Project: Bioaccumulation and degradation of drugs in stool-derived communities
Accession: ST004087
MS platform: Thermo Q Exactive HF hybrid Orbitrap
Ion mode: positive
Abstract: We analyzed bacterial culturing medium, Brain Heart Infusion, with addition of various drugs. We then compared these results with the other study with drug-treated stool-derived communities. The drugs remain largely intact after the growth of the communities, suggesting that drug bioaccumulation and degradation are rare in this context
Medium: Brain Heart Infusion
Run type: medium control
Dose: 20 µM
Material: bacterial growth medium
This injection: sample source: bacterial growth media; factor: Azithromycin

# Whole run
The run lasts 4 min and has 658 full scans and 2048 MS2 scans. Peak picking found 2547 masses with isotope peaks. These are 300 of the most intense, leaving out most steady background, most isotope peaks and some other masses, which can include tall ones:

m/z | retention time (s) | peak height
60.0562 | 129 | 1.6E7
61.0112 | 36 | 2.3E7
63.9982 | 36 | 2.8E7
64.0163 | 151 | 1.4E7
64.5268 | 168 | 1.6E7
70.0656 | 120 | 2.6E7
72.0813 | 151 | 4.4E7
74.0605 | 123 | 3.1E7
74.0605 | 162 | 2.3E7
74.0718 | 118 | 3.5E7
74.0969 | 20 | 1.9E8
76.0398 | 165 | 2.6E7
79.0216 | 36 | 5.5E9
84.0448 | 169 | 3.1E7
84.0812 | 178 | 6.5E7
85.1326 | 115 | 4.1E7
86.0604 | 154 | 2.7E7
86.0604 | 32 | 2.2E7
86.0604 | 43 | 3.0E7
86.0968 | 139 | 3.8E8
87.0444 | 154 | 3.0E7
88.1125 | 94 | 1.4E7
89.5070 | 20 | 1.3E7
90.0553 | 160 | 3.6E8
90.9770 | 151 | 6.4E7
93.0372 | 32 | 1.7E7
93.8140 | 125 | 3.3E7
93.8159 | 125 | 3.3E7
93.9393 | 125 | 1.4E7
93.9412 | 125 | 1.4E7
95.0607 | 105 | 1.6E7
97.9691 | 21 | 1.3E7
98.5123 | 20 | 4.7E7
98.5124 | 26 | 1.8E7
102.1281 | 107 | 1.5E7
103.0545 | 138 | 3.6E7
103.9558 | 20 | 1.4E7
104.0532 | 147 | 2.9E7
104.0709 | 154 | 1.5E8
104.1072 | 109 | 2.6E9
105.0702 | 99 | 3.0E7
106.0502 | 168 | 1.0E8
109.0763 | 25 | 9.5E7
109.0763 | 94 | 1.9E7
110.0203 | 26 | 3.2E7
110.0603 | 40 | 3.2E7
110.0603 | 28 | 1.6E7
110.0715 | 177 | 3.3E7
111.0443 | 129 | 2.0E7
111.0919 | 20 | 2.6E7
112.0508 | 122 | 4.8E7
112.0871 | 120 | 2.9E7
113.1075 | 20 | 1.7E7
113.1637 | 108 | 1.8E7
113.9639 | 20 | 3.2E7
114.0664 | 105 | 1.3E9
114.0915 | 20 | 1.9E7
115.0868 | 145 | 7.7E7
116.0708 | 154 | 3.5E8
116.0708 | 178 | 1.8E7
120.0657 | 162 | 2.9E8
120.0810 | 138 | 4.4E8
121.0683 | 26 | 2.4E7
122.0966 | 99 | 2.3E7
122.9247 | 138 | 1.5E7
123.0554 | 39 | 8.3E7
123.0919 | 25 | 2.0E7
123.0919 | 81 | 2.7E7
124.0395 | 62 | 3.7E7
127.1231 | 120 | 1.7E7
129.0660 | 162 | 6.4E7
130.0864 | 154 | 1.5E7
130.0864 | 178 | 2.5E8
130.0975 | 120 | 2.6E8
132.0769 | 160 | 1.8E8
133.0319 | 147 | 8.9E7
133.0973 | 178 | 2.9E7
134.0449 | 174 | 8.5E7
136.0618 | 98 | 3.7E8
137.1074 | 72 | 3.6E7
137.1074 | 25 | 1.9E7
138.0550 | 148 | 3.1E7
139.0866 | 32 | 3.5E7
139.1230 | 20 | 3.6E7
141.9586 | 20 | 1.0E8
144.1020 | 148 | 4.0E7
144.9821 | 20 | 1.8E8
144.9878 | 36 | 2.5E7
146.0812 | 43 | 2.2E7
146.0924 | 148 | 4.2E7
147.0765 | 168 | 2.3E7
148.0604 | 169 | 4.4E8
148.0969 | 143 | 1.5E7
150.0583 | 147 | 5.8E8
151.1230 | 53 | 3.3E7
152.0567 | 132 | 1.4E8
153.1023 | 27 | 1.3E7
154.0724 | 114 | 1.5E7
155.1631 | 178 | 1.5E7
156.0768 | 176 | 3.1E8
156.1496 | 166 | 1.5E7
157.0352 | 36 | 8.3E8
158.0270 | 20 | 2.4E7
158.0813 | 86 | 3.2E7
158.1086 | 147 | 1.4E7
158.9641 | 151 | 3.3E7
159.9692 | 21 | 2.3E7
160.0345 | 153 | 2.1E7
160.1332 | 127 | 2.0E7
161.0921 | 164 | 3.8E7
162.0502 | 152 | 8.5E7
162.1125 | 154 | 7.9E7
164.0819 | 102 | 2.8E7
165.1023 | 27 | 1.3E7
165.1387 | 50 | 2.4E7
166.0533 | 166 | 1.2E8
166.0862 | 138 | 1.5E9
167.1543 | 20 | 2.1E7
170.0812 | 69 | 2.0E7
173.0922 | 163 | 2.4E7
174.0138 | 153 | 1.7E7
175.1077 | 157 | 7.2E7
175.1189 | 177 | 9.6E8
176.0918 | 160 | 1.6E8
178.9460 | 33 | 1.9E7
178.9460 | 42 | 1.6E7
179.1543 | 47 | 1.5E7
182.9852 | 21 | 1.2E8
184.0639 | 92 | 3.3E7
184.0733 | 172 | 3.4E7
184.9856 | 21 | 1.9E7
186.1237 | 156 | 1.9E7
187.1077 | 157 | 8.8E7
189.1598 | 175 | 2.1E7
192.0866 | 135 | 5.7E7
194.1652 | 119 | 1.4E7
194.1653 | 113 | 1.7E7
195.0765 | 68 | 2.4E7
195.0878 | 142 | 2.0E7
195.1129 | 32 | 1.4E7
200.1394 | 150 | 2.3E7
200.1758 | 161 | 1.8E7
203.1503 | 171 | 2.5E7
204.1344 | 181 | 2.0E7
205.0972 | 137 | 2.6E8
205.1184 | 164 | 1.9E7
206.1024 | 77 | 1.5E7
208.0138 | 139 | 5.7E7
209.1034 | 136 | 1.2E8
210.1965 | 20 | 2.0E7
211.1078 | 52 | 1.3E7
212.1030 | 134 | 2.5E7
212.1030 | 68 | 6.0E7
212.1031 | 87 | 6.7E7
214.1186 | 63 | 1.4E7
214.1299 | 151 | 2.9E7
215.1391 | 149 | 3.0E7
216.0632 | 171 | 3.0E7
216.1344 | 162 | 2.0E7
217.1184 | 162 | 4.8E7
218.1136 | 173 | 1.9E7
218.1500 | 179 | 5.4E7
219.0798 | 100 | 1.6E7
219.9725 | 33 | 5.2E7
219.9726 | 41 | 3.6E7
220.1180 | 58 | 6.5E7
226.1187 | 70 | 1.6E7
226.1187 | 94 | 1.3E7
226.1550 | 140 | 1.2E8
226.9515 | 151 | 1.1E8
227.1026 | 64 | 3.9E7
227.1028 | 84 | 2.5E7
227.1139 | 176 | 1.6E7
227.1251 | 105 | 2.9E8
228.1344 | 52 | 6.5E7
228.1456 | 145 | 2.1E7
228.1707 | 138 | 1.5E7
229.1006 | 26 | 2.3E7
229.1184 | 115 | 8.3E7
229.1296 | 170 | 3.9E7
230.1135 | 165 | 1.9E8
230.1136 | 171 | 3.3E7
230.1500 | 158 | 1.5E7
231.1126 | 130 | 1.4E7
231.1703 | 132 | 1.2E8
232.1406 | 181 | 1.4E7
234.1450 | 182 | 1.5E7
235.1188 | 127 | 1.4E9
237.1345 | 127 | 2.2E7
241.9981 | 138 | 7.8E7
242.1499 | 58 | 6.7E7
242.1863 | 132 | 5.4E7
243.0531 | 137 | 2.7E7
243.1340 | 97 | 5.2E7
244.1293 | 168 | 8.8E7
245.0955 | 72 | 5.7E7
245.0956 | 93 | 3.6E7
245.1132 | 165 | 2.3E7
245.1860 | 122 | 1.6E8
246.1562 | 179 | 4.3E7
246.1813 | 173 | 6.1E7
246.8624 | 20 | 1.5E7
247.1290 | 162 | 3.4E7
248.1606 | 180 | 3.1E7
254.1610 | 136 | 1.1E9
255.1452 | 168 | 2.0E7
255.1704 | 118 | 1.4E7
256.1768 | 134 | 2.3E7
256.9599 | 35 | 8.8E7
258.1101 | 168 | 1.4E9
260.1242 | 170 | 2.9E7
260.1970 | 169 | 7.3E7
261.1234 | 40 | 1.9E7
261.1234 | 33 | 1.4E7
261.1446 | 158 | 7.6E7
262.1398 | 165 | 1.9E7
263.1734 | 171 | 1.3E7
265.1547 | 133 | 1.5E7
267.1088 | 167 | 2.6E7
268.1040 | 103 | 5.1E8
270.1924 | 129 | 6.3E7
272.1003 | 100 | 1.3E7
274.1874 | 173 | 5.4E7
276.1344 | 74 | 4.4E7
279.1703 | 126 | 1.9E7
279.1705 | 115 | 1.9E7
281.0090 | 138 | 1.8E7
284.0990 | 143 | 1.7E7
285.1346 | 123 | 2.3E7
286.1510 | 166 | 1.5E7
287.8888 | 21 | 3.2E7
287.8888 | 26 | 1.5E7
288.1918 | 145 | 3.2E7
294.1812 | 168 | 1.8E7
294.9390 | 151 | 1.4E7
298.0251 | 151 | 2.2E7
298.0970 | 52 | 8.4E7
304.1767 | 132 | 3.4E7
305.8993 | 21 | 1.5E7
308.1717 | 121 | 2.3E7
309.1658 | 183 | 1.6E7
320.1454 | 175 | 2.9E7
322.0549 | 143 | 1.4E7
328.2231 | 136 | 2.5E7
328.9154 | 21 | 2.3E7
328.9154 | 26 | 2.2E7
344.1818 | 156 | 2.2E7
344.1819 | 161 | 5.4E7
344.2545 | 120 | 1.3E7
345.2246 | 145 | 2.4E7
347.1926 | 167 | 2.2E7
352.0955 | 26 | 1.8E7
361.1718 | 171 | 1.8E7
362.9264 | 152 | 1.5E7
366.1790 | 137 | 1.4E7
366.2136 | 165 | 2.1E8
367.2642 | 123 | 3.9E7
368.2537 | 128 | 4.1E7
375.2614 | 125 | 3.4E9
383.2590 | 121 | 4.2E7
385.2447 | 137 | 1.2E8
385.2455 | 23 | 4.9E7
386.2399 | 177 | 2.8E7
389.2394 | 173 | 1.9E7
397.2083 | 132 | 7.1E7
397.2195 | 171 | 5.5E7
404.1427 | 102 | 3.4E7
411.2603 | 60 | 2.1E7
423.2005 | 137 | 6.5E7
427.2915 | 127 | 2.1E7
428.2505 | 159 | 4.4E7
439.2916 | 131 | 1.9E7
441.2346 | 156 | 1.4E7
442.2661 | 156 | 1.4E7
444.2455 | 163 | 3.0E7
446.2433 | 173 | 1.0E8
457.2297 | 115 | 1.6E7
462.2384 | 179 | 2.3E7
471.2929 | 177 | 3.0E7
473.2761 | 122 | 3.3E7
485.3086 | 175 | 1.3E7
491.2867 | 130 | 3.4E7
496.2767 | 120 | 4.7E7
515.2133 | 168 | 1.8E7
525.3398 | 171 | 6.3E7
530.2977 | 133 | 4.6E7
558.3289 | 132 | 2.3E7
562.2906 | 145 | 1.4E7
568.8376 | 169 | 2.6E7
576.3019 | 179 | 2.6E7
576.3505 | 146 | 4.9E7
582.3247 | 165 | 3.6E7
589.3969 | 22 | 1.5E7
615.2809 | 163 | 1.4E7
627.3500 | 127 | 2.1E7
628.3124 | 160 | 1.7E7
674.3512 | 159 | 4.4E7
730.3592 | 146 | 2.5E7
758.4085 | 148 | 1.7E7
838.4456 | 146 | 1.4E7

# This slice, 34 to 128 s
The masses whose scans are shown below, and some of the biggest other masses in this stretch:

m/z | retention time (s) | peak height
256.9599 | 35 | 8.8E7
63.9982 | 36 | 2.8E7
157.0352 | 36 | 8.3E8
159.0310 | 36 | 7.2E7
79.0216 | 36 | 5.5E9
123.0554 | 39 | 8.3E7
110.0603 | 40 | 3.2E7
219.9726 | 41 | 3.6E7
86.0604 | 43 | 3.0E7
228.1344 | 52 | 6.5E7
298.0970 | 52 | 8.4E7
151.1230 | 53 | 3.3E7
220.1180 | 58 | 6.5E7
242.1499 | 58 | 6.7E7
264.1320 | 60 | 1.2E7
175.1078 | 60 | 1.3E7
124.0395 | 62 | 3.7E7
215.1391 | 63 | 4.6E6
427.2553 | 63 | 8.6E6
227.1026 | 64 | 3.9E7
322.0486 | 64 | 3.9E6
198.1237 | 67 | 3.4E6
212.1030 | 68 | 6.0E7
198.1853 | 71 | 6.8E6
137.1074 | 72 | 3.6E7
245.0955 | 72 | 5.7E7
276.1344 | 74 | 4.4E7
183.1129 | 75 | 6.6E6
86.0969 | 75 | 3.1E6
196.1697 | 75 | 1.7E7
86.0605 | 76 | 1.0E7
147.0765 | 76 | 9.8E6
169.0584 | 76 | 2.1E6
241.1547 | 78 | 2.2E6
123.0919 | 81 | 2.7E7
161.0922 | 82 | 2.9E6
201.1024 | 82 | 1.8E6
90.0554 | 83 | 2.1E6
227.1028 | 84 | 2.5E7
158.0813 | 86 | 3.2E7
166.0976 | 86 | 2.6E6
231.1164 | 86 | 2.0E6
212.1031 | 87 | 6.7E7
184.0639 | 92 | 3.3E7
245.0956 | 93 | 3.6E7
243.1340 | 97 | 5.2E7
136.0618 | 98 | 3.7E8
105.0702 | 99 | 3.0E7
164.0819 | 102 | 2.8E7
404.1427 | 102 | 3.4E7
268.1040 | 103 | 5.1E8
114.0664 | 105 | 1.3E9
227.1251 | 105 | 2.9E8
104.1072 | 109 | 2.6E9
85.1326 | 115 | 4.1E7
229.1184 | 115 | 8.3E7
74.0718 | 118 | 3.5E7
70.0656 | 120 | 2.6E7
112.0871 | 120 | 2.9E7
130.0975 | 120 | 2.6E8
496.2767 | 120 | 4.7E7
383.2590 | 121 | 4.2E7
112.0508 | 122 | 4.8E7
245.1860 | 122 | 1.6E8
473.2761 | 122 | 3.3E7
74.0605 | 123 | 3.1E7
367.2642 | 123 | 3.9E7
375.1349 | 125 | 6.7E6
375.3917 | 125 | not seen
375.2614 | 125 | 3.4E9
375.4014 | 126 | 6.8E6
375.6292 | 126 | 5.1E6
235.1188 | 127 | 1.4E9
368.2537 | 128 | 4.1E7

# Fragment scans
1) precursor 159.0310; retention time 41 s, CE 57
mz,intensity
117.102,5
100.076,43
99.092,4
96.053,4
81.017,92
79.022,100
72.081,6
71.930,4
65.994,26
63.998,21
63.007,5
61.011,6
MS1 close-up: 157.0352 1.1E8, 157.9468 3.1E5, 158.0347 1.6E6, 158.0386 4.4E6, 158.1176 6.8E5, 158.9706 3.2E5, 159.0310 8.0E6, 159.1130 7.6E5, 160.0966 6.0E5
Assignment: No confident match or formula.

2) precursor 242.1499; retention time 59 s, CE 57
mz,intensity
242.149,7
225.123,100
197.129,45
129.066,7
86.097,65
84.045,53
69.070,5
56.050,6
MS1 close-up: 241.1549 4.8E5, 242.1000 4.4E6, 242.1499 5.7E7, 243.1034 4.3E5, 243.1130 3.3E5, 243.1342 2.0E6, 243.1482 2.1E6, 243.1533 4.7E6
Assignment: Tentatively CC(C)CC1NC(=O)C(CCC(N)=O)NC1=O or a related isomer (C11H19N3O3, [M+H]+). (p = 0.64). Class: Carboxylic acids and derivatives.
Annotated peaks:
- m/z 242.149 C11H20N3O3+ precursor
- m/z 225.123 C11H17N2O3+ loss of NH3
- m/z 197.129 C10H17N2O2+ loss of CH3NO
- m/z 129.066 C5H9N2O2+ loss of C6H11NO
- m/z 86.097 C5H12N+ loss of C6H8N2O3
- m/z 84.045 C4H6NO+ loss of C7H14N2O2
- m/z 69.070 C5H9+ loss of C6H11N3O3
- m/z 56.050 C3H6N+ loss of C8H14N2O3

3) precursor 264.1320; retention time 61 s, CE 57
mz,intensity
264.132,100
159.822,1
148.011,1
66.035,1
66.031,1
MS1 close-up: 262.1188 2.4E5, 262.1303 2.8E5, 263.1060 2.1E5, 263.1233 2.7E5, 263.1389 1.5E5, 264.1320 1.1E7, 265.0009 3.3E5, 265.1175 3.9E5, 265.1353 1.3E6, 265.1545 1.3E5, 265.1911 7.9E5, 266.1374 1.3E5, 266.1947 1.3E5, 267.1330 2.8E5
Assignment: Comes out with scan 2, and the two masses fit one molecule, C11H19N3O3, as [M+H]+ there and [M+Na]+ here. Tentatively CC(C)CC1NC(=O)C(CCC(N)=O)NC1=O or a related isomer (C11H19N3O3, [M+Na]+). (p = 0.59). Class: Carboxylic acids and derivatives. Another ion of the same compound would help confirm this.
Annotated peaks:
- m/z 264.132 C11H19N3NaO3+ precursor
- m/z 66.035 C4H4N+ loss of C7H15N2NaO3
- m/z 66.031 C2H5NNa+ loss of C9H14N2O3

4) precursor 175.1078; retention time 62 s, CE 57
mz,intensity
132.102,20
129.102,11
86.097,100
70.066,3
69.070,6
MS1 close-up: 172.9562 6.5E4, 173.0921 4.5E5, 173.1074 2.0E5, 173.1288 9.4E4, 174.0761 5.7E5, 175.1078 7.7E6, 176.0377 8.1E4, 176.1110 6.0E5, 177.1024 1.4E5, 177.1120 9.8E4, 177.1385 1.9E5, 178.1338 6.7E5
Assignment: Tentatively 2-(carbamoylamino)-3-methylpentanoic acid, CCC(C)C(NC(N)=O)C(=O)O or a related isomer (C7H14N2O3, [M+H]+). (p = 0.51). Class: Carboxylic acids and derivatives.
Candidates for C7H14N2O3 [M+H]+, with the chance of each:
- 2-(carbamoylamino)-3-methylpentanoic acid, CCC(C)C(NC(N)=O)C(=O)O 40%
- CC(C)CC(NC(N)=O)C(=O)O 4%
- not listed 56%
Annotated peaks:
- m/z 132.102 C6H14NO2+ loss of HNCO
- m/z 129.102 C6H13N2O+ loss of CH2O2
- m/z 86.097 C5H12N+ loss of C2H3NO3
- m/z 69.070 C5H9+ loss of C2H6N2O3

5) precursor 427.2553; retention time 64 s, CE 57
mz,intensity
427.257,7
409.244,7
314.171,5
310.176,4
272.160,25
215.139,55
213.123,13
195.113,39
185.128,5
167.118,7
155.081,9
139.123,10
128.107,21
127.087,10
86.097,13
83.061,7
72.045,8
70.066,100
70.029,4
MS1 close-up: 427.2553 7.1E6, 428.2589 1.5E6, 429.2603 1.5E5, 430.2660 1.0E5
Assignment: C20H35N4O6+; most likely C20H34N4O6 as [M+H]+. No structure assigned. (p = 0.89). Class: Polypeptides.
Candidates for C20H34N4O6 [M+H]+, with the chance of each:
- CC(=O)NC(CC(C)C)C(=O)NCC(=O)N1CCCC1C(=O)NC(C(=O)O)C(C)C (in silico) 12%
- not listed 88%
Annotated peaks:
- m/z 427.257 C20H35N4O6+ precursor
- m/z 314.171 C14H24N3O5+ loss of C6H11NO
- m/z 272.160 C12H22N3O4+ loss of C8H13NO2
- m/z 215.139 C10H19N2O3+
- m/z 213.123 C10H17N2O3+
- m/z 195.113 C10H15N2O2+
- m/z 185.128 C9H17N2O2+
- m/z 167.118 C9H15N2O+
- m/z 155.081 C7H11N2O2+
- m/z 139.123 C8H15N2+
- m/z 128.107 C7H14NO+
- m/z 127.087 C6H11N2O+
- m/z 86.097 C5H12N+
- m/z 83.061 C4H7N2+
- m/z 72.045 C3H6NO+
- m/z 70.066 C4H8N+

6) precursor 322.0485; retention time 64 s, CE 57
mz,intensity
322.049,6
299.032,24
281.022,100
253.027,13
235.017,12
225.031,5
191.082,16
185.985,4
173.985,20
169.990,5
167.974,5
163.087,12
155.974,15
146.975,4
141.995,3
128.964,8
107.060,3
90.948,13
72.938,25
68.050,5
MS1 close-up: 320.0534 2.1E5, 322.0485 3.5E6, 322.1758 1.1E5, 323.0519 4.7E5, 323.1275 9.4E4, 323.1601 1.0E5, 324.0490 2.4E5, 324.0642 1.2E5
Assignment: Likely iron adduct ion: FeC12H16N3O4+. (p = 0.83)

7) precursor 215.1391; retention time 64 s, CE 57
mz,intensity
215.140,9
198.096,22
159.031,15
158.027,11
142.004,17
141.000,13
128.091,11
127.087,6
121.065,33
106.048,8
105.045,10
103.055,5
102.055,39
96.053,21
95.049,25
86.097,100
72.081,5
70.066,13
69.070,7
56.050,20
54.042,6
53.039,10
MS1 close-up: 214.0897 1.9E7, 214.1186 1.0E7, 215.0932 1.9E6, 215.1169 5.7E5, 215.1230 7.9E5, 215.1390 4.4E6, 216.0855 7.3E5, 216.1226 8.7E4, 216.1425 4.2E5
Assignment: Elutes with scan 5, which has this ion among its fragments, so it may be a piece broken off in the ion source. Without that clue: C10H19N2O3+; most likely C10H18N2O3 as [M+H]+. No structure assigned. (p = 0.76).
Annotated peaks:
- m/z 215.140 C10H19N2O3+ precursor
- m/z 127.087 C6H11N2O+ loss of C4H8O2
- m/z 121.065 C8H9O+
- m/z 105.045 C6H5N2+
- m/z 103.055 C8H7+
- m/z 102.055 C4H8NO2+ loss of C6H11NO
- m/z 95.049 C6H7O+ loss of C4H12N2O2
- m/z 86.097 C5H12N+ loss of C5H7NO3
- m/z 72.081 C4H10N+ loss of C6H9NO3
- m/z 70.066 C4H8N+ loss of C6H11NO3
- m/z 69.070 C5H9+ loss of C5H10N2O3
- m/z 56.050 C3H6N+ loss of C7H13NO3
- m/z 53.039 C4H5+ loss of C6H14N2O3

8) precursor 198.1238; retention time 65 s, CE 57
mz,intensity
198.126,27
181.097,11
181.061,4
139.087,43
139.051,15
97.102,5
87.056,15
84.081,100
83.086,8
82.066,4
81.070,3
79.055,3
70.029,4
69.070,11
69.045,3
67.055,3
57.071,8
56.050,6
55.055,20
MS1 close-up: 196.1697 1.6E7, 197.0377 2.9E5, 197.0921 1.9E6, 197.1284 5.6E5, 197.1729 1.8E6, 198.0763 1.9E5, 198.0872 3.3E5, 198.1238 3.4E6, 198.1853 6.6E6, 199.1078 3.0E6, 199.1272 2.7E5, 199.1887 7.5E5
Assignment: Best ion formula, uncertain: C9H16N3O2+. (p = 0.77) The spectrum may be mixed.
Annotated peaks:
- m/z 198.126 C9H16N3O2+ precursor
- m/z 181.097 C9H13N2O2+ loss of NH3
- m/z 139.087 C7H11N2O+ loss of C2H5NO
- m/z 139.051 C6H7N2O2+ loss of C3H9N
- m/z 97.102 C7H13+ loss of C2H3N3O2
- m/z 87.056 C3H7N2O+ loss of C6H9NO
- m/z 84.081 C5H10N+ loss of C4H6N2O2
- m/z 83.086 C6H11+ loss of C3H5N3O2
- m/z 82.066 C5H8N+ loss of C4H8N2O2
- m/z 69.070 C5H9+ loss of C4H7N3O2
- m/z 57.071 C4H9+ loss of C5H7N3O2
- m/z 56.050 C3H6N+ loss of C6H10N2O2
- m/z 55.055 C4H7+ loss of C5H9N3O2

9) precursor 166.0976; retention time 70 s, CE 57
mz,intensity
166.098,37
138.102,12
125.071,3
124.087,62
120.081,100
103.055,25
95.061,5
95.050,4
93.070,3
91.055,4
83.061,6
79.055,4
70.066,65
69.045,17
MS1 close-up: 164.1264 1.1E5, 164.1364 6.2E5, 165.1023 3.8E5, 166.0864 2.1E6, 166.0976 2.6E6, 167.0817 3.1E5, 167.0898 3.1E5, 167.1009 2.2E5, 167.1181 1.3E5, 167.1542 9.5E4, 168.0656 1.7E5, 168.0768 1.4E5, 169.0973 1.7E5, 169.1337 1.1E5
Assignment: The ion is C8H12N3O+. (p = 0.93).
Annotated peaks:
- m/z 166.098 C8H12N3O+ precursor
- m/z 138.102 C7H12N3+ loss of CO
- m/z 124.087 C6H10N3+ loss of C2H2O
- m/z 95.061 C5H7N2+ loss of C3H5NO
- m/z 95.050 C6H7O+ loss of C2H5N3
- m/z 91.055 C7H7+ loss of CH5N3O
- m/z 83.061 C4H7N2+ loss of C4H5NO
- m/z 79.055 C6H7+ loss of C2H5N3O
- m/z 70.066 C4H8N+ loss of C4H4N2O
- m/z 69.045 C3H5N2+ loss of C5H7NO

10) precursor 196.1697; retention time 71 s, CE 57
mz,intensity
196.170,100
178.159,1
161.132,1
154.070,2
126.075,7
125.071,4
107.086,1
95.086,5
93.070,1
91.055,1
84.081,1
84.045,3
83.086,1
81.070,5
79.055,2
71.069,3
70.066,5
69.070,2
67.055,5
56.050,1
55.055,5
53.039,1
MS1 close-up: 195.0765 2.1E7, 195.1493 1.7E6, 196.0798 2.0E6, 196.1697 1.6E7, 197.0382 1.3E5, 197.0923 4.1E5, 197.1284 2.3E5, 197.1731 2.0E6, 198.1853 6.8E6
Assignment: The ion is C12H22NO+. (p = 1.00).
Annotated peaks:
- m/z 196.170 C12H22NO+ precursor
- m/z 178.159 C12H20N+ loss of H2O
- m/z 161.132 C12H17+ loss of H2O + NH3
- m/z 107.086 C8H11+ loss of C4H11NO
- m/z 95.086 C7H11+ loss of C5H11NO
- m/z 93.070 C7H9+ loss of C5H13NO
- m/z 91.055 C7H7+
- m/z 84.081 C5H10N+ loss of C7H12O
- m/z 84.045 C4H6NO+ loss of C8H16
- m/z 83.086 C6H11+ loss of C6H11NO
- m/z 81.070 C6H9+ loss of C6H13NO
- m/z 79.055 C6H7+ loss of C6H15NO
- m/z 70.066 C4H8N+ loss of C8H14O
- m/z 69.070 C5H9+ loss of C7H13NO
- m/z 67.055 C5H7+ loss of C7H15NO
- m/z 56.050 C3H6N+ loss of C9H16O
- m/z 55.055 C4H7+ loss of C8H15NO
- m/z 53.039 C4H5+ loss of C8H17NO

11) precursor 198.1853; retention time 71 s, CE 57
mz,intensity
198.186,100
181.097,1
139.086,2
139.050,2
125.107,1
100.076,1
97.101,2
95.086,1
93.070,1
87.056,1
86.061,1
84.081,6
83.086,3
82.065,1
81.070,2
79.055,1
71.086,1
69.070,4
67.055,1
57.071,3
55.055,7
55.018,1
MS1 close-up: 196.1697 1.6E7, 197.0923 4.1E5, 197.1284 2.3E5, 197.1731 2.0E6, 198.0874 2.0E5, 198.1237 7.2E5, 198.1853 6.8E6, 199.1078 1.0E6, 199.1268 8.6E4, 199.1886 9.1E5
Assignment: [M+H]+ of C12H23NO; best candidate, uncertain: Azacyclotridecan-2-one, O=C1CCCCCCCCCCCN1. (p = 0.63).
Candidates, with the chance of each:
- Azacyclotridecan-2-one, O=C1CCCCCCCCCCCN1 as [M+H]+ 63%
- 5-aminododecanoic acid, CCCCCCCC(N)CCCC(=O)O as [M+H-H2O]+ 3%
- not listed 34%
Annotated peaks:
- m/z 198.186 C12H24NO+ precursor
- m/z 100.076 C5H10NO+ loss of C7H14
- m/z 97.101 C7H13+ loss of C5H11NO
- m/z 95.086 C7H11+ loss of C5H13NO
- m/z 93.070 C7H9+
- m/z 86.061 C4H8NO+ loss of C8H16
- m/z 84.081 C5H10N+ loss of C7H14O
- m/z 83.086 C6H11+ loss of C6H13NO
- m/z 82.065 C5H8N+ loss of C7H16O
- m/z 81.070 C6H9+ loss of C6H15NO
- m/z 79.055 C6H7+
- m/z 71.086 C5H11+ loss of C7H13NO
- m/z 69.070 C5H9+ loss of C7H15NO
- m/z 67.055 C5H7+ loss of C7H17NO
- m/z 57.071 C4H9+ loss of C8H15NO
- m/z 55.055 C4H7+ loss of C8H17NO
- m/z 55.018 C3H3O+ loss of C9H21N

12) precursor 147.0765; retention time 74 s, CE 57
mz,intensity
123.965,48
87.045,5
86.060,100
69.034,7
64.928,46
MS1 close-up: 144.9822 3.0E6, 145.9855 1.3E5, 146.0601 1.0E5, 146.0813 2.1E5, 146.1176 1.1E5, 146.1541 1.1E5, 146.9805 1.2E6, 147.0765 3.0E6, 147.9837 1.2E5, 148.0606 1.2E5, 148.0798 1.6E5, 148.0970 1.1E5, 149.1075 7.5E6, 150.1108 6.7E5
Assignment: [M+H]+ of C5H10N2O3; best candidate, uncertain: 4-Ureido-butyric acid, NC(=O)NCCCC(=O)O. (p = 0.50).
Candidates for C5H10N2O3 [M+H]+, with the chance of each:
- 4-Ureido-butyric acid, NC(=O)NCCCC(=O)O 50%
- not listed 50%
Annotated peaks:
- m/z 87.045 C4H7O2+ loss of CH4N2O
- m/z 86.060 C4H8NO+ loss of CH3NO2
- m/z 69.034 C4H5O+ loss of CH6N2O2

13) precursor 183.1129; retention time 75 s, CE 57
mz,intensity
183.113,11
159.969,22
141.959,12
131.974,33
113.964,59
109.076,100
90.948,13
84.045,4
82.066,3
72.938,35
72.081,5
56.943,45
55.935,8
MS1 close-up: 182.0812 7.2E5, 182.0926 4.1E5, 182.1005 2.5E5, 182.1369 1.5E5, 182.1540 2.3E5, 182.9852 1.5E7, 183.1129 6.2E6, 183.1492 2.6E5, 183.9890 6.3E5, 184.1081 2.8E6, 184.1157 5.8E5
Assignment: Likely inorganic or metal-containing ion. This scan alone may not settle the call. (p = 0.78) The spectrum may be mixed.

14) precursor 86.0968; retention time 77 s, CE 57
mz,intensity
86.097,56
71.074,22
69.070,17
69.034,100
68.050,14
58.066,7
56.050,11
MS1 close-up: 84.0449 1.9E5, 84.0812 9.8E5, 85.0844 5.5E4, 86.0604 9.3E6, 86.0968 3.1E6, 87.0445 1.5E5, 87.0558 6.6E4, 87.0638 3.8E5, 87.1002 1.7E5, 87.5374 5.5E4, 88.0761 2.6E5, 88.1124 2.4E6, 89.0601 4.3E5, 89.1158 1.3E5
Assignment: Best ion formula, uncertain: C5H12N+. The spectrum may be mixed.

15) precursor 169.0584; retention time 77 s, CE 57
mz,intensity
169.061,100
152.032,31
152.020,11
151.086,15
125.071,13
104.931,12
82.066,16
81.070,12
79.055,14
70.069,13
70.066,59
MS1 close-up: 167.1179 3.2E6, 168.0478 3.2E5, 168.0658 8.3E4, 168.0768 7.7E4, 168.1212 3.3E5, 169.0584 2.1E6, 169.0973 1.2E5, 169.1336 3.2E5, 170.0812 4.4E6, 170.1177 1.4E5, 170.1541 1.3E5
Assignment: Comes out with scan 12, and the two masses fit one molecule, C5H10N2O3, as [M+H]+ there and [M+Na]+ here. That would make the ion C5H10N2NaO3+.
Candidates for C5H10N2O3 [M+Na]+, with the chance of each:
- Glutamine, NC(=O)CCC(N)C(=O)O 34%
- 4-Ureido-butyric acid, NC(=O)NCCCC(=O)O 5%
- not listed 61%
Annotated peaks:
- m/z 152.032 C5H7NNaO3+ loss of NH3
- m/z 82.066 C5H8N+ loss of H2NNaO3
- m/z 70.066 C4H8N+ loss of CH2NNaO3

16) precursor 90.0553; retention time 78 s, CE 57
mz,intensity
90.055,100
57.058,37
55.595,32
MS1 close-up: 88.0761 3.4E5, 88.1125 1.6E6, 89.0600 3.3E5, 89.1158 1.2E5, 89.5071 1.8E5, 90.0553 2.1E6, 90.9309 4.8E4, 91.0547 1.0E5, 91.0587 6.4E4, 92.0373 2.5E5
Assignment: Best ion formula, uncertain: C3H8NO2+. This scan alone may not settle the call.

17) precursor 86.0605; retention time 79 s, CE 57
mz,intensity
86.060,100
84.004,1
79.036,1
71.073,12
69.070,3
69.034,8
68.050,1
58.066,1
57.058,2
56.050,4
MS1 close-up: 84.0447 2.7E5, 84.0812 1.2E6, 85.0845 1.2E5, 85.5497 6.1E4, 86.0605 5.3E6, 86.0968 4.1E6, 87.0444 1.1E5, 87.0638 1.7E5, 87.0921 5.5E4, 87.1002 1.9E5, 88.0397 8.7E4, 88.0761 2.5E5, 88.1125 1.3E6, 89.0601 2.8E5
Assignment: Appears at about the same time as scan 12, whose fragments include this mass, so it may be a piece formed before the scan. Going by this scan only: Best ion formula, uncertain: C4H8NO+.

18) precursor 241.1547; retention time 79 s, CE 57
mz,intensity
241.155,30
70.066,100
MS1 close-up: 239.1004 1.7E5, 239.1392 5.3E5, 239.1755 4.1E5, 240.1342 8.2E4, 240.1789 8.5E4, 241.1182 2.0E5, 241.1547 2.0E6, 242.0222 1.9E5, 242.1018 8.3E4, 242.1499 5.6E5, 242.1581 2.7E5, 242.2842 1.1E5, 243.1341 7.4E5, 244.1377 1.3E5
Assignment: C12H21N2O3+; most likely C12H20N2O3 as [M+H]+. No structure assigned. (p = 0.74).
Candidates for C12H20N2O3 [M+H]+, with the chance of each:
- O=C(NC1(C(=O)O)CCCCC1)C1CCCN1 41%
- not listed 59%
Annotated peaks:
- m/z 241.155 C12H21N2O3+ precursor
- m/z 70.066 C4H8N+ loss of C8H13NO3

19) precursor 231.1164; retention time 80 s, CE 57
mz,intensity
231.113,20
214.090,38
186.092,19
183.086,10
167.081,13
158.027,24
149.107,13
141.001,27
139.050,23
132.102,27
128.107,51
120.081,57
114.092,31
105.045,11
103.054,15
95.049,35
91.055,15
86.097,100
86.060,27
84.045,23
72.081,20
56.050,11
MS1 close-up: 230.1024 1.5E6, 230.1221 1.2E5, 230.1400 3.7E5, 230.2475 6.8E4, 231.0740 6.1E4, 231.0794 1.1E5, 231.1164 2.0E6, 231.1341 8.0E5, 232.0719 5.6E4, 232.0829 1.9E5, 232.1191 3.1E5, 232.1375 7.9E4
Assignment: Best ion formula, uncertain: C10H19N2O2S+. (p = 0.89).
Annotated peaks:
- m/z 214.090 C10H16NO2S+ loss of NH3
- m/z 158.027 C6H8NO2S+ loss of C4H11N
- m/z 149.107 C9H13N2+
- m/z 139.050 C6H7N2O2+
- m/z 132.102 C6H14NO2+ loss of C4H5NS
- m/z 128.107 C7H14NO+ loss of C3H5NOS
- m/z 120.081 C8H10N+
- m/z 114.092 C6H12NO+ loss of C4H7NOS
- m/z 105.045 C6H5N2+
- m/z 103.054 C8H7+
- m/z 95.049 C6H7O+ loss of C4H12N2OS
- m/z 91.055 C7H7+
- m/z 86.097 C5H12N+ loss of C5H7NO2S
- m/z 86.060 C4H8NO+ loss of C6H11NOS
- m/z 84.045 C4H6NO+ loss of C6H13NOS
- m/z 72.081 C4H10N+ loss of C6H9NO2S
- m/z 56.050 C3H6N+ loss of C7H13NO2S

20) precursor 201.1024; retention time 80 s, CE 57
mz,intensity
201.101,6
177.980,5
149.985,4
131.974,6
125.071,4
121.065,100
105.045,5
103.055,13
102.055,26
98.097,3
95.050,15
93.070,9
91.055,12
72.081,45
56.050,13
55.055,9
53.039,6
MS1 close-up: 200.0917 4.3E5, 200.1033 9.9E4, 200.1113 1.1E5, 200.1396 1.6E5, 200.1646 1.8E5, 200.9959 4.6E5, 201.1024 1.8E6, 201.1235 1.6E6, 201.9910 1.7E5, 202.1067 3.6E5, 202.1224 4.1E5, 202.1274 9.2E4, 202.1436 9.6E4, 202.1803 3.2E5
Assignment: Best ion formula, uncertain: C12H13N2O+. (p = 0.66) The spectrum may be mixed.
Annotated peaks:
- m/z 201.101 C12H13N2O+ precursor
- m/z 121.065 C8H9O+ loss of C4H4N2
- m/z 105.045 C6H5N2+ loss of C6H8O
- m/z 103.055 C8H7+ loss of C4H6N2O
- m/z 95.050 C6H7O+ loss of C6H6N2
- m/z 93.070 C7H9+ loss of C5H4N2O
- m/z 91.055 C7H7+ loss of C5H6N2O
- m/z 56.050 C3H6N+ loss of C9H7NO
- m/z 55.055 C4H7+ loss of C8H6N2O
- m/z 53.039 C4H5+ loss of C8H8N2O

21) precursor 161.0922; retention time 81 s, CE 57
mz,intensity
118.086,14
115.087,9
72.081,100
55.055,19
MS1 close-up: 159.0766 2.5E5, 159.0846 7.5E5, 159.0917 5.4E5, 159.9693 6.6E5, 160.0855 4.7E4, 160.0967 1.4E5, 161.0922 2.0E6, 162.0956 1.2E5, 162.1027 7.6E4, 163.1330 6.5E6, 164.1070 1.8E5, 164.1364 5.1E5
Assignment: [M+H]+ of C6H12N2O3, probably N-carbamoyl-valine, CC(C)C(NC(N)=O)C(=O)O. (p = 0.80). Class: Carboxylic acids and derivatives.
Candidates for C6H12N2O3 [M+H]+, with the chance of each:
- N-carbamoyl-valine, CC(C)C(NC(N)=O)C(=O)O 80%
- not listed 20%
Annotated peaks:
- m/z 118.086 C5H12NO2+ loss of HNCO
- m/z 115.087 C5H11N2O+ loss of CH2O2
- m/z 72.081 C4H10N+ valine immonium
- m/z 55.055 C4H7+ loss of C2H6N2O3

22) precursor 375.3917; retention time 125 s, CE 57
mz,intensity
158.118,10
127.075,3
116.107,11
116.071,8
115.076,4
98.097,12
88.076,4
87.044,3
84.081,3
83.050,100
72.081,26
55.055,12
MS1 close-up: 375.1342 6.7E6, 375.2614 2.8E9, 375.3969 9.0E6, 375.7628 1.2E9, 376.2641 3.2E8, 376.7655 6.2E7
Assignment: Fragments with one fitting formula: 158.118 C8H16NO2+, 116.107 C6H14NO+, 116.071 C5H10NO2+, 98.097 C6H12N+, 83.050 C5H7O+, 72.081 C4H10N+, 55.055 C4H7+.

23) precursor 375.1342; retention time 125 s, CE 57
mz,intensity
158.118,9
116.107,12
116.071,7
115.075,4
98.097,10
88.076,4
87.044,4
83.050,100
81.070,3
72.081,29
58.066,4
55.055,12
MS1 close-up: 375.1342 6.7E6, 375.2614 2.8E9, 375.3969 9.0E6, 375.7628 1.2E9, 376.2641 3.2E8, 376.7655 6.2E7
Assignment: Formula candidates: C22H19N2O4+, score 0.81. If right, neutral C22H18N2O4, [M+H]+. Under C22H19N2O4+: peaks explained: 116.071 C5H10NO2+, 115.075 C6H11O2+, 87.044 C4H7O2+, 83.050 C5H7O+, 72.081 C4H10N+, 55.055 C4H7+. The spectrum may be mixed.

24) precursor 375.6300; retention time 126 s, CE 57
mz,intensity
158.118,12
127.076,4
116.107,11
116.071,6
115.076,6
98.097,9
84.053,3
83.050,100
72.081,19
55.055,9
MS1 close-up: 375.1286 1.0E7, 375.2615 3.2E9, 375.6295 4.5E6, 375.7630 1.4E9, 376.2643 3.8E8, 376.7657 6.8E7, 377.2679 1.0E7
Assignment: Fragments with one fitting formula: 158.118 C8H16NO2+, 116.107 C6H14NO+, 116.071 C5H10NO2+, 115.076 C6H11O2+, 98.097 C6H12N+, 83.050 C5H7O+, 72.081 C4H10N+, 55.055 C4H7+. The spectrum may be mixed.

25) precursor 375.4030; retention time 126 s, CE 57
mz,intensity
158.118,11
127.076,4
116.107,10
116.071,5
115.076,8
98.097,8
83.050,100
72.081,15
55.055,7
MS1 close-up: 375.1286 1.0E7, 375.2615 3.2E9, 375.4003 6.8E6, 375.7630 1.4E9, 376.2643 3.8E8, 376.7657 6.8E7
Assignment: Fragments with one fitting formula: 158.118 C8H16NO2+, 116.107 C6H14NO+, 116.071 C5H10NO2+, 115.076 C6H11O2+, 98.097 C6H12N+, 83.050 C5H7O+, 72.081 C4H10N+. The spectrum may be mixed.

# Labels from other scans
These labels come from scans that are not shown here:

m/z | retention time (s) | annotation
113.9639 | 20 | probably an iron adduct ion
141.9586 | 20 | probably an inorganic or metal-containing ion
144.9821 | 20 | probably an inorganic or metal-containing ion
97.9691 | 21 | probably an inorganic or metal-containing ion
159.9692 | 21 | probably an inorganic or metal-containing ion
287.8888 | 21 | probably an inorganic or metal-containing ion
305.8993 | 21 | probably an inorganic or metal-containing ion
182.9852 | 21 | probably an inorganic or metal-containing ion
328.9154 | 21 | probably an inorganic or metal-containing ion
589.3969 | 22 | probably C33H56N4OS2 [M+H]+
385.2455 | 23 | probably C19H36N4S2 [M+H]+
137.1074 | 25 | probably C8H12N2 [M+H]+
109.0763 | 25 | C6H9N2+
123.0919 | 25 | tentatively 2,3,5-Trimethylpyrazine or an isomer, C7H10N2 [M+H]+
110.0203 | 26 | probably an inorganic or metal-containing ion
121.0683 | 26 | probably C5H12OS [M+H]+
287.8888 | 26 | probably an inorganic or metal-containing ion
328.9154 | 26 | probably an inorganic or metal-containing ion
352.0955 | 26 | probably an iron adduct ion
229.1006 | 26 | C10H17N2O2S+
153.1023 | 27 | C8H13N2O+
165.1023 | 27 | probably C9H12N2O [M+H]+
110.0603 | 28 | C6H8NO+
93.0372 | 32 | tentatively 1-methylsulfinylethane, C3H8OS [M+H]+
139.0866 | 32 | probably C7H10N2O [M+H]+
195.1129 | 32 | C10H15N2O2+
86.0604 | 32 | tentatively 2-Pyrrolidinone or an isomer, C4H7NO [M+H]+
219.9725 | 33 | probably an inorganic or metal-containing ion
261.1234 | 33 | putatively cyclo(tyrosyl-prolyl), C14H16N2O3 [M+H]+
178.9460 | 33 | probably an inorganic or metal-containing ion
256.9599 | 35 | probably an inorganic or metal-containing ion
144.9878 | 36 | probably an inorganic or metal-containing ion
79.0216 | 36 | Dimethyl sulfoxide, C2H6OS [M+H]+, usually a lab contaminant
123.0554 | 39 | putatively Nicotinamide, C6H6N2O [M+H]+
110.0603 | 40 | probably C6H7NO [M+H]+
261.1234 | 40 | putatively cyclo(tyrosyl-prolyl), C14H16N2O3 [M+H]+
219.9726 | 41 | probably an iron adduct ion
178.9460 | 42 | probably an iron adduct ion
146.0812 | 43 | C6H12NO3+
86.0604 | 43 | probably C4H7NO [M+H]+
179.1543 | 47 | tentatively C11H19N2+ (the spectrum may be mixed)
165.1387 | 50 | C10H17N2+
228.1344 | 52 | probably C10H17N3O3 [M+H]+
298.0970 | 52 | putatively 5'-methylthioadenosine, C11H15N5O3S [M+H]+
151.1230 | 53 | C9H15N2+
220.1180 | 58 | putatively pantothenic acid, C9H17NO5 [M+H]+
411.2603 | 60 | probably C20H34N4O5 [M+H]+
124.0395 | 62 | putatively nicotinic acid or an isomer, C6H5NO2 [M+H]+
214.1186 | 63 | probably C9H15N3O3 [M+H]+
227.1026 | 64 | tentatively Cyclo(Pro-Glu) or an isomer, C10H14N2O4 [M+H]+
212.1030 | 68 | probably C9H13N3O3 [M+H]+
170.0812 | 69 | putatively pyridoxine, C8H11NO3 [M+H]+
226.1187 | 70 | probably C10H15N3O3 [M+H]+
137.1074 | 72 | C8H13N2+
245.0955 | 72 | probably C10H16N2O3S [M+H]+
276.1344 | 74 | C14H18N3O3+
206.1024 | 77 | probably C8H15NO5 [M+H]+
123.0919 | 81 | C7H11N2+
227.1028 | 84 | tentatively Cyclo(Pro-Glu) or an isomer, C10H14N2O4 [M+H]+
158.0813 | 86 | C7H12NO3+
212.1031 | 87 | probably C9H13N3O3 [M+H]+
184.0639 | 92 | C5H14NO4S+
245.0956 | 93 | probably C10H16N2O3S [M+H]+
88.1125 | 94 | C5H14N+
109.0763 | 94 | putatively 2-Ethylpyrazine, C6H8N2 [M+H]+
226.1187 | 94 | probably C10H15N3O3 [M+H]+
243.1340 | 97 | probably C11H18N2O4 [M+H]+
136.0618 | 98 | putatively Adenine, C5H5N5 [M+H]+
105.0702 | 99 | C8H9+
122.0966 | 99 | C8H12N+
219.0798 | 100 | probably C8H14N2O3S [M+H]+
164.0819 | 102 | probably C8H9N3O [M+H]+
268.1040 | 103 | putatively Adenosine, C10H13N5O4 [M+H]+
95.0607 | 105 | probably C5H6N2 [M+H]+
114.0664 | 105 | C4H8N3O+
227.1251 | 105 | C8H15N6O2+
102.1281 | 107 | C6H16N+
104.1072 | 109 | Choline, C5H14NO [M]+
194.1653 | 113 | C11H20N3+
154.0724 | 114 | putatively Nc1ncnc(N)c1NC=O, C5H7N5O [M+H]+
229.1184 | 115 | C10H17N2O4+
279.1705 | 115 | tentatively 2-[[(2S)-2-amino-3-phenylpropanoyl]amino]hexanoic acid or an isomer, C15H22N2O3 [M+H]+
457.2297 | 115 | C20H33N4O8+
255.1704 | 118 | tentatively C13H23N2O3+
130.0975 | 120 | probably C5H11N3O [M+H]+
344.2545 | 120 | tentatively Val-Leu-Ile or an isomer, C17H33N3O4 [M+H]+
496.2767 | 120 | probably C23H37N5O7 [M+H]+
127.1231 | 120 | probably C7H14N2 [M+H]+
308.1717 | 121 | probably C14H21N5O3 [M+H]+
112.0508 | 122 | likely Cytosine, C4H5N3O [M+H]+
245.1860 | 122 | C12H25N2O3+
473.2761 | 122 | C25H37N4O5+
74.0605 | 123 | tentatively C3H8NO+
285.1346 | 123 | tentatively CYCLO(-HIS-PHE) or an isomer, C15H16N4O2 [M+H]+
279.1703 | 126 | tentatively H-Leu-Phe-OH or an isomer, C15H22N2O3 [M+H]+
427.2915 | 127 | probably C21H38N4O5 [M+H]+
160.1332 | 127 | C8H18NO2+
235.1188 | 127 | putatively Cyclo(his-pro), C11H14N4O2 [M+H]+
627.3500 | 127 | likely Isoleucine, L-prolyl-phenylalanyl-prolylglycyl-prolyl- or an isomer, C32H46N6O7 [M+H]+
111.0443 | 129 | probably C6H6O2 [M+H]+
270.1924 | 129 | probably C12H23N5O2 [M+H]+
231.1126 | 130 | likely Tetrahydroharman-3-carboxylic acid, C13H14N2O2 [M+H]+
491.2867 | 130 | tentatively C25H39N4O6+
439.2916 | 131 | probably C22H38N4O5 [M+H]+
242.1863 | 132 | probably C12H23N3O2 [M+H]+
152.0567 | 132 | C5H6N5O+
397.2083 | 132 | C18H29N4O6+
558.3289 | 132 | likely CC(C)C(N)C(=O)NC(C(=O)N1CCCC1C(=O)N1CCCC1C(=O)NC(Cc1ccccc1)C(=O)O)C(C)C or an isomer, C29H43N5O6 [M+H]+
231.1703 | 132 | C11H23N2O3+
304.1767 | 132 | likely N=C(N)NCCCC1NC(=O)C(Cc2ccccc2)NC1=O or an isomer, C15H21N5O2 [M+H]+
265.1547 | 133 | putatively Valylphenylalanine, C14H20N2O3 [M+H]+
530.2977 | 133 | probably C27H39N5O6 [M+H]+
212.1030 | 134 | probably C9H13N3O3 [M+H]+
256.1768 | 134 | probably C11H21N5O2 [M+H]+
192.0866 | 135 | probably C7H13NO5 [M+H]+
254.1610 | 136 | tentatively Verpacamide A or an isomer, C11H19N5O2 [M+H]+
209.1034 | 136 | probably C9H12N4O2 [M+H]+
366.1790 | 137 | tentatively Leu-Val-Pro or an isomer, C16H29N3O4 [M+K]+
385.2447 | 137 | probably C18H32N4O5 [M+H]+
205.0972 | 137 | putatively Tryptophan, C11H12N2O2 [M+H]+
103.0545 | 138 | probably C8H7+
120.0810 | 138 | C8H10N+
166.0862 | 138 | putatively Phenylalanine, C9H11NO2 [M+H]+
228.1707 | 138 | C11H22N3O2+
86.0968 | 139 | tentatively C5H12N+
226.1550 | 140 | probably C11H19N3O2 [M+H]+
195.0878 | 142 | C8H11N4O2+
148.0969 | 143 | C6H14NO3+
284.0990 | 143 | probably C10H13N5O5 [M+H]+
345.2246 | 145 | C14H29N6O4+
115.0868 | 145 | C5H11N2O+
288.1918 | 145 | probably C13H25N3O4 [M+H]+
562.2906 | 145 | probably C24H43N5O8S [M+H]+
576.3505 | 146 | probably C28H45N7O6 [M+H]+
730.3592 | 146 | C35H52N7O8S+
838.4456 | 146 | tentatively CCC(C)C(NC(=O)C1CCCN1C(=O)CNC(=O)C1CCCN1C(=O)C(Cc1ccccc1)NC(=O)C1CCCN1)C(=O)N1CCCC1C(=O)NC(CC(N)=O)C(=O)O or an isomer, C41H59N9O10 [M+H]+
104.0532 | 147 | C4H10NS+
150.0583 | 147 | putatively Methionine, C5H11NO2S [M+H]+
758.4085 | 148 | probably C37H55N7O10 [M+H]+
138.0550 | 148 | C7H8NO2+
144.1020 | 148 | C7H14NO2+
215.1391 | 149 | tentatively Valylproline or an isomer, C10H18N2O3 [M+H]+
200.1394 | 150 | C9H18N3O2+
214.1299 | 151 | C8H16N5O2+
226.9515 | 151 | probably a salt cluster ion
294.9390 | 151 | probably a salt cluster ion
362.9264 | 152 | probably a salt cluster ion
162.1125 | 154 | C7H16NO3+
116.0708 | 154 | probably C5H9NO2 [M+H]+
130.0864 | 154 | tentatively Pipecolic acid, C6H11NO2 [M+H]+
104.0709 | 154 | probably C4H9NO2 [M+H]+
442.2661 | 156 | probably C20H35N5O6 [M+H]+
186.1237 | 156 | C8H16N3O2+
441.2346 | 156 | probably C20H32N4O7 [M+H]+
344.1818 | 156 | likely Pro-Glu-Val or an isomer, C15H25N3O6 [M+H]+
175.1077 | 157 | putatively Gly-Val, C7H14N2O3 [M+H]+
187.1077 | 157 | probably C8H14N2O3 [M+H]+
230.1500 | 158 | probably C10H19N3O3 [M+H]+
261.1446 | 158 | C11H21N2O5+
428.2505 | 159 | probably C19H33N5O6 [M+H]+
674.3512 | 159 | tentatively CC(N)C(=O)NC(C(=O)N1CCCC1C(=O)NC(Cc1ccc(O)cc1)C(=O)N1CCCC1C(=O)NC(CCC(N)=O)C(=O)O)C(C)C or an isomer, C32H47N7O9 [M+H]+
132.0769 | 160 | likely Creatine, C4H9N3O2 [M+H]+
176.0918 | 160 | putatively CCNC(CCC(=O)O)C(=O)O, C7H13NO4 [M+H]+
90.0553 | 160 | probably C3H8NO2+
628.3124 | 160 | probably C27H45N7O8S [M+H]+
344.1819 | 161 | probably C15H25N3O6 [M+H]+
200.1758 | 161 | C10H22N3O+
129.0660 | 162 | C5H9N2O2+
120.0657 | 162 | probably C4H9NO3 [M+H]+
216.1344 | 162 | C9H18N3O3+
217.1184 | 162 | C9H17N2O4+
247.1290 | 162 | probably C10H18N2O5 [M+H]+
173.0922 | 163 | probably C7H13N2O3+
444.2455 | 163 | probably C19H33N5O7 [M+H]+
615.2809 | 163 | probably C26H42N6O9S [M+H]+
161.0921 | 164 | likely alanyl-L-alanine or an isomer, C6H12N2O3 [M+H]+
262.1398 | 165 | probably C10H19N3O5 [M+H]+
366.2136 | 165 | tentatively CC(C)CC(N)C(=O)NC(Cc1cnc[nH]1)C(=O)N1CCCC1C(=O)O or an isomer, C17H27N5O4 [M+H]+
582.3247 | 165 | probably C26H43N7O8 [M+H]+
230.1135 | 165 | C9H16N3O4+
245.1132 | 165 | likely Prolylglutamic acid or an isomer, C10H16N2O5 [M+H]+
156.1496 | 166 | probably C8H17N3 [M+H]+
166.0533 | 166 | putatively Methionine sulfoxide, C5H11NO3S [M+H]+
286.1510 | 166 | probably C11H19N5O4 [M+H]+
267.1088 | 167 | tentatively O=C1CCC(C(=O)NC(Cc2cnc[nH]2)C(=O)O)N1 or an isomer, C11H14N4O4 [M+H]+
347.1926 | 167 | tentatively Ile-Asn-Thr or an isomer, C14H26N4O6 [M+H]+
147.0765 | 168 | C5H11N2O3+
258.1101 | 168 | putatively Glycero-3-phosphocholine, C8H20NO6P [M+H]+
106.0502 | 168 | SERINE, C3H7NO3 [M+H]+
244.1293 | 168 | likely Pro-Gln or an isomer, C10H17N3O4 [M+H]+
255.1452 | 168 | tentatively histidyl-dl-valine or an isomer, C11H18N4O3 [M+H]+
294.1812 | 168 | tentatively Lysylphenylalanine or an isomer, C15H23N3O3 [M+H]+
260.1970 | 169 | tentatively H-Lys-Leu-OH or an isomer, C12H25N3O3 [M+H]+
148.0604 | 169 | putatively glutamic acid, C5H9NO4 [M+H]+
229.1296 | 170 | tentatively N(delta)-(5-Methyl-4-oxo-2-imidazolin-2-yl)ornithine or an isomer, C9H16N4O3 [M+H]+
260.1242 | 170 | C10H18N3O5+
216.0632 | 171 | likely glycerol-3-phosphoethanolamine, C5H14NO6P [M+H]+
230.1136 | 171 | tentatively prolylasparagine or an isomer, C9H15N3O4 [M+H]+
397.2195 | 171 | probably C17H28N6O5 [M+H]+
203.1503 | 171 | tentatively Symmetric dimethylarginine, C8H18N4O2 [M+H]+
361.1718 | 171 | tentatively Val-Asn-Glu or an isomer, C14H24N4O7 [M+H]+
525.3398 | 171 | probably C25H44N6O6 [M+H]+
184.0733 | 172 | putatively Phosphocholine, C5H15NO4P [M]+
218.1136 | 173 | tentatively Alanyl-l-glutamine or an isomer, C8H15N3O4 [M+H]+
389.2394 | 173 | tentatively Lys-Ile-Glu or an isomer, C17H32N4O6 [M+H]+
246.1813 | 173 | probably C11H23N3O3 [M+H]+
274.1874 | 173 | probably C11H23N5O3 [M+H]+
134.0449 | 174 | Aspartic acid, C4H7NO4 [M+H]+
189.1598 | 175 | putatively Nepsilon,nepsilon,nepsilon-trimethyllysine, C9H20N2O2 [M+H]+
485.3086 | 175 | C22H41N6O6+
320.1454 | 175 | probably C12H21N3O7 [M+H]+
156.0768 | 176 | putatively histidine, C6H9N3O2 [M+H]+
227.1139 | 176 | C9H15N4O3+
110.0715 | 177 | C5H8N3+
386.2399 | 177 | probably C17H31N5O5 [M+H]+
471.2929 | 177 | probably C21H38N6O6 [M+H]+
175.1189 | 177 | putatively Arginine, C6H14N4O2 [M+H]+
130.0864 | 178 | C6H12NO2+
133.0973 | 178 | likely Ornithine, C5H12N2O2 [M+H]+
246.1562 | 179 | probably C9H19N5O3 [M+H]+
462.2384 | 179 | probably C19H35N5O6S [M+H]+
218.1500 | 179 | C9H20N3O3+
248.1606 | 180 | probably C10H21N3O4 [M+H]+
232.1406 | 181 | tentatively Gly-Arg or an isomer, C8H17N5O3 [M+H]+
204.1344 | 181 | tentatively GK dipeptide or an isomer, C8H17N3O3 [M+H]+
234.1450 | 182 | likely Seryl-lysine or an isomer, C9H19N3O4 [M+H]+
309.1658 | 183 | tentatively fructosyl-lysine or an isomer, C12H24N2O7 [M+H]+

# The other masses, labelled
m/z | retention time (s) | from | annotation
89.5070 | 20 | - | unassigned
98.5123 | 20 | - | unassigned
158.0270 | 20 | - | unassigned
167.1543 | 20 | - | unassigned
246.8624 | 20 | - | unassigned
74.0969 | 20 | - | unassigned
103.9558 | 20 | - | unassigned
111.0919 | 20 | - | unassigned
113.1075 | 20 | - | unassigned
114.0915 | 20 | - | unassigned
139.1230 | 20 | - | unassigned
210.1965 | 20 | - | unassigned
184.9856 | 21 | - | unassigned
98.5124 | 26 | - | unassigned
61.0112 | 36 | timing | probably [M+H-H2O]+ of the molecule that gives 79.0216 (Dimethyl sulfoxide), usually a lab contaminant
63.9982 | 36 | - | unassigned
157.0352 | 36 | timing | probably [2M+H]+ of the molecule that gives 79.0216 (Dimethyl sulfoxide), usually a lab contaminant
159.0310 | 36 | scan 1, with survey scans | probably an isotope peak of 157.0352
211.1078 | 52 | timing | probably [M+H-NH3]+ of the molecule that gives 228.1344 (C10H17N3O3)
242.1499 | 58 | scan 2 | tentatively CC(C)CC1NC(=O)C(CCC(N)=O)NC1=O or an isomer, C11H19N3O3 [M+H]+
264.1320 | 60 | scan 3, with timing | probably [M+Na]+ of the molecule that gives 242.1499 (tentatively CC(C)CC1NC(=O)C(CCC(N)=O)NC1=O or an isomer)
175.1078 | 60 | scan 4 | tentatively 2-(carbamoylamino)-3-methylpentanoic acid or an isomer, C7H14N2O3 [M+H]+
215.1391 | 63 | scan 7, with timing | C10H19N2O3+, probably an in-source fragment of the molecule that gives 427.2553 (C20H34N4O6)
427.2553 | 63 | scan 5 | probably C20H34N4O6 [M+H]+
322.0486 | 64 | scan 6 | probably an iron adduct ion
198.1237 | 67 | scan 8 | tentatively C9H16N3O2+ (the spectrum may be mixed)
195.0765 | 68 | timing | probably [M+H-NH3]+ of the molecule that gives 212.1030 (C9H13N3O3)
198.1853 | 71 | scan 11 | tentatively Azacyclotridecan-2-one, C12H23NO [M+H]+, usually a lab contaminant
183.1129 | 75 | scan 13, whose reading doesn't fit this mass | unassigned
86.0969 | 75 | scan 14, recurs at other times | tentatively C5H12N+ (the spectrum may be mixed) (perhaps background, or a peak's tail)
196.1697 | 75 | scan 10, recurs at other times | C12H22NO+ (perhaps background, or a peak's tail)
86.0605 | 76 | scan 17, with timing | C4H8NO+, probably an in-source fragment of the molecule that gives 147.0765 (tentatively 4-Ureido-butyric acid)
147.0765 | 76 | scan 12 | tentatively 4-Ureido-butyric acid, C5H10N2O3 [M+H]+
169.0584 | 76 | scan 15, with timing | probably [M+Na]+ of the molecule that gives 147.0765 (tentatively 4-Ureido-butyric acid)
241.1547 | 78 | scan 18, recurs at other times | probably C12H20N2O3 [M+H]+ (perhaps background, or a peak's tail)
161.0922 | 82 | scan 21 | likely N-carbamoyl-valine, C6H12N2O3 [M+H]+
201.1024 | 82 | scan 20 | tentatively C12H13N2O+ (the spectrum may be mixed)
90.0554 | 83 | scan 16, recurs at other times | tentatively C3H8NO2+ (perhaps background, or a peak's tail)
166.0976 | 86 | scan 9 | C8H12N3O+
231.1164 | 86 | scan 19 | tentatively C10H19N2O2S+
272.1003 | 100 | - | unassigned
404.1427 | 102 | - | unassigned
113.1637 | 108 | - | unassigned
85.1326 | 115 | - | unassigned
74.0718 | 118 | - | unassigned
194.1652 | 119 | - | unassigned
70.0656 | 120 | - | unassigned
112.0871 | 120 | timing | probably [M+H-H2O]+ of the molecule that gives 130.0975 (C5H11N3O)
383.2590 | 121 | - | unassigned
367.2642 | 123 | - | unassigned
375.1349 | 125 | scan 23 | unassigned
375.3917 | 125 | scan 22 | unassigned
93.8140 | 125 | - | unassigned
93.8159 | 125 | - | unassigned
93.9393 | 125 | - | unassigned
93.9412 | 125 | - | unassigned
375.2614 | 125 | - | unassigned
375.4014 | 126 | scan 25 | unassigned
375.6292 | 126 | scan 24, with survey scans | probably an isotope peak of 375.1289
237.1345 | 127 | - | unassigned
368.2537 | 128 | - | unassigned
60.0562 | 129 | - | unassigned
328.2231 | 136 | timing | probably [M+H]+ of the molecule that gives 366.1790 (tentatively Leu-Val-Pro or an isomer)
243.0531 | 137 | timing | probably [M+K]+ of the molecule that gives 205.0972 (putatively Tryptophan)
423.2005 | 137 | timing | probably [M+K]+ of the molecule that gives 385.2447 (C18H32N4O5)
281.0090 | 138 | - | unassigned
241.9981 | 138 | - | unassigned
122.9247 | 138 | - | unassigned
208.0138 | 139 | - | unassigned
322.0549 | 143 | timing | probably [M+K]+ of the molecule that gives 284.0990 (C10H13N5O5)
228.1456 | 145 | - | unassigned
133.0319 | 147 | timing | probably [M+H-NH3]+ of the molecule that gives 150.0583 (putatively Methionine)
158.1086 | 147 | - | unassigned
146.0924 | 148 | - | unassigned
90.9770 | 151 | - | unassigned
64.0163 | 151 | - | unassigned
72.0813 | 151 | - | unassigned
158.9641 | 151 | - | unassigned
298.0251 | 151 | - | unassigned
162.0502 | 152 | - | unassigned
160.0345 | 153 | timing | probably [M+2Na-H]+ of the molecule that gives 116.0708 (C5H9NO2)
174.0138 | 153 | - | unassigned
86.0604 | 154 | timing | probably [M+H-H2O]+ of the molecule that gives 104.0709 (C4H9NO2)
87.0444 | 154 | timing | probably [M+H-NH3]+ of the molecule that gives 104.0709 (C4H9NO2)
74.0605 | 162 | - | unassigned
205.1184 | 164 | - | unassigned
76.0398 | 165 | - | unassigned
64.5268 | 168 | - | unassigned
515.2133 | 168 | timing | probably [2M+H]+ of the molecule that gives 258.1101 (putatively Glycero-3-phosphocholine)
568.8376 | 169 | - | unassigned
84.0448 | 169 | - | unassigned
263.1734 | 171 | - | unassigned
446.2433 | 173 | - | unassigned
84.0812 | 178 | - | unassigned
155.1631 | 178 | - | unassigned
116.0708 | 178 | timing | probably [M+H-NH3]+ of the molecule that gives 133.0973 (likely Ornithine)
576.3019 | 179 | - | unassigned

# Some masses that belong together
- At 36 s, 3 masses probably come from one molecule, Dimethyl sulfoxide (C2H6OS), usually a lab contaminant: 79.0216 [M+H]+, 61.0112 [M+H-H2O]+ and 157.0352 [2M+H]+.
- At 52 s, 2 masses probably come from one molecule, C10H17N3O3: 228.1344 [M+H]+ and 211.1078 [M+H-NH3]+.
- At 58 s, 2 masses probably come from one molecule, tentatively CC(C)CC1NC(=O)C(CCC(N)=O)NC1=O or an isomer (C11H19N3O3): 242.1499 [M+H]+ and 264.1320 [M+Na]+.
- At 63 s, 2 masses probably come from one molecule, C20H34N4O6: 427.2553 [M+H]+ and 215.1391 fragment.
- At 68 s, 2 masses probably come from one molecule, C9H13N3O3: 212.1030 [M+H]+ and 195.0765 [M+H-NH3]+.
- At 76 s, 3 masses probably come from one molecule, tentatively 4-Ureido-butyric acid (C5H10N2O3): 147.0765 [M+H]+, 169.0584 [M+Na]+ and 86.0605 fragment.
- At 120 s, 2 masses probably come from one molecule, C5H11N3O: 130.0975 [M+H]+ and 112.0871 [M+H-H2O]+.
- At 137 s, 2 masses probably come from one molecule, tentatively Leu-Val-Pro or an isomer (C16H29N3O4): 366.1790 [M+K]+ and 328.2231 [M+H]+.
- At 137 s, 2 masses probably come from one molecule, C18H32N4O5: 385.2447 [M+H]+ and 423.2005 [M+K]+.
- At 137 s, 2 masses probably come from one molecule, putatively Tryptophan (C11H12N2O2): 205.0972 [M+H]+ and 243.0531 [M+K]+.
- At 143 s, 2 masses probably come from one molecule, C10H13N5O5: 284.0990 [M+H]+ and 322.0549 [M+K]+.
- At 147 s, 2 masses probably come from one molecule, putatively Methionine (C5H11NO2S): 150.0583 [M+H]+ and 133.0319 [M+H-NH3]+.
- At 154 s, 2 masses probably come from one molecule, C5H9NO2: 116.0708 [M+H]+ and 160.0345 [M+2Na-H]+.
- At 154 s, 3 masses probably come from one molecule, C4H9NO2: 104.0709 [M+H]+, 86.0604 [M+H-H2O]+ and 87.0444 [M+H-NH3]+.
- At 168 s, 2 masses probably come from one molecule, putatively Glycero-3-phosphocholine (C8H20NO6P): 258.1101 [M+H]+ and 515.2133 [2M+H]+.
- At 178 s, 2 masses probably come from one molecule, likely Ornithine (C5H12N2O2): 133.0973 [M+H]+ and 116.0708 [M+H-NH3]+.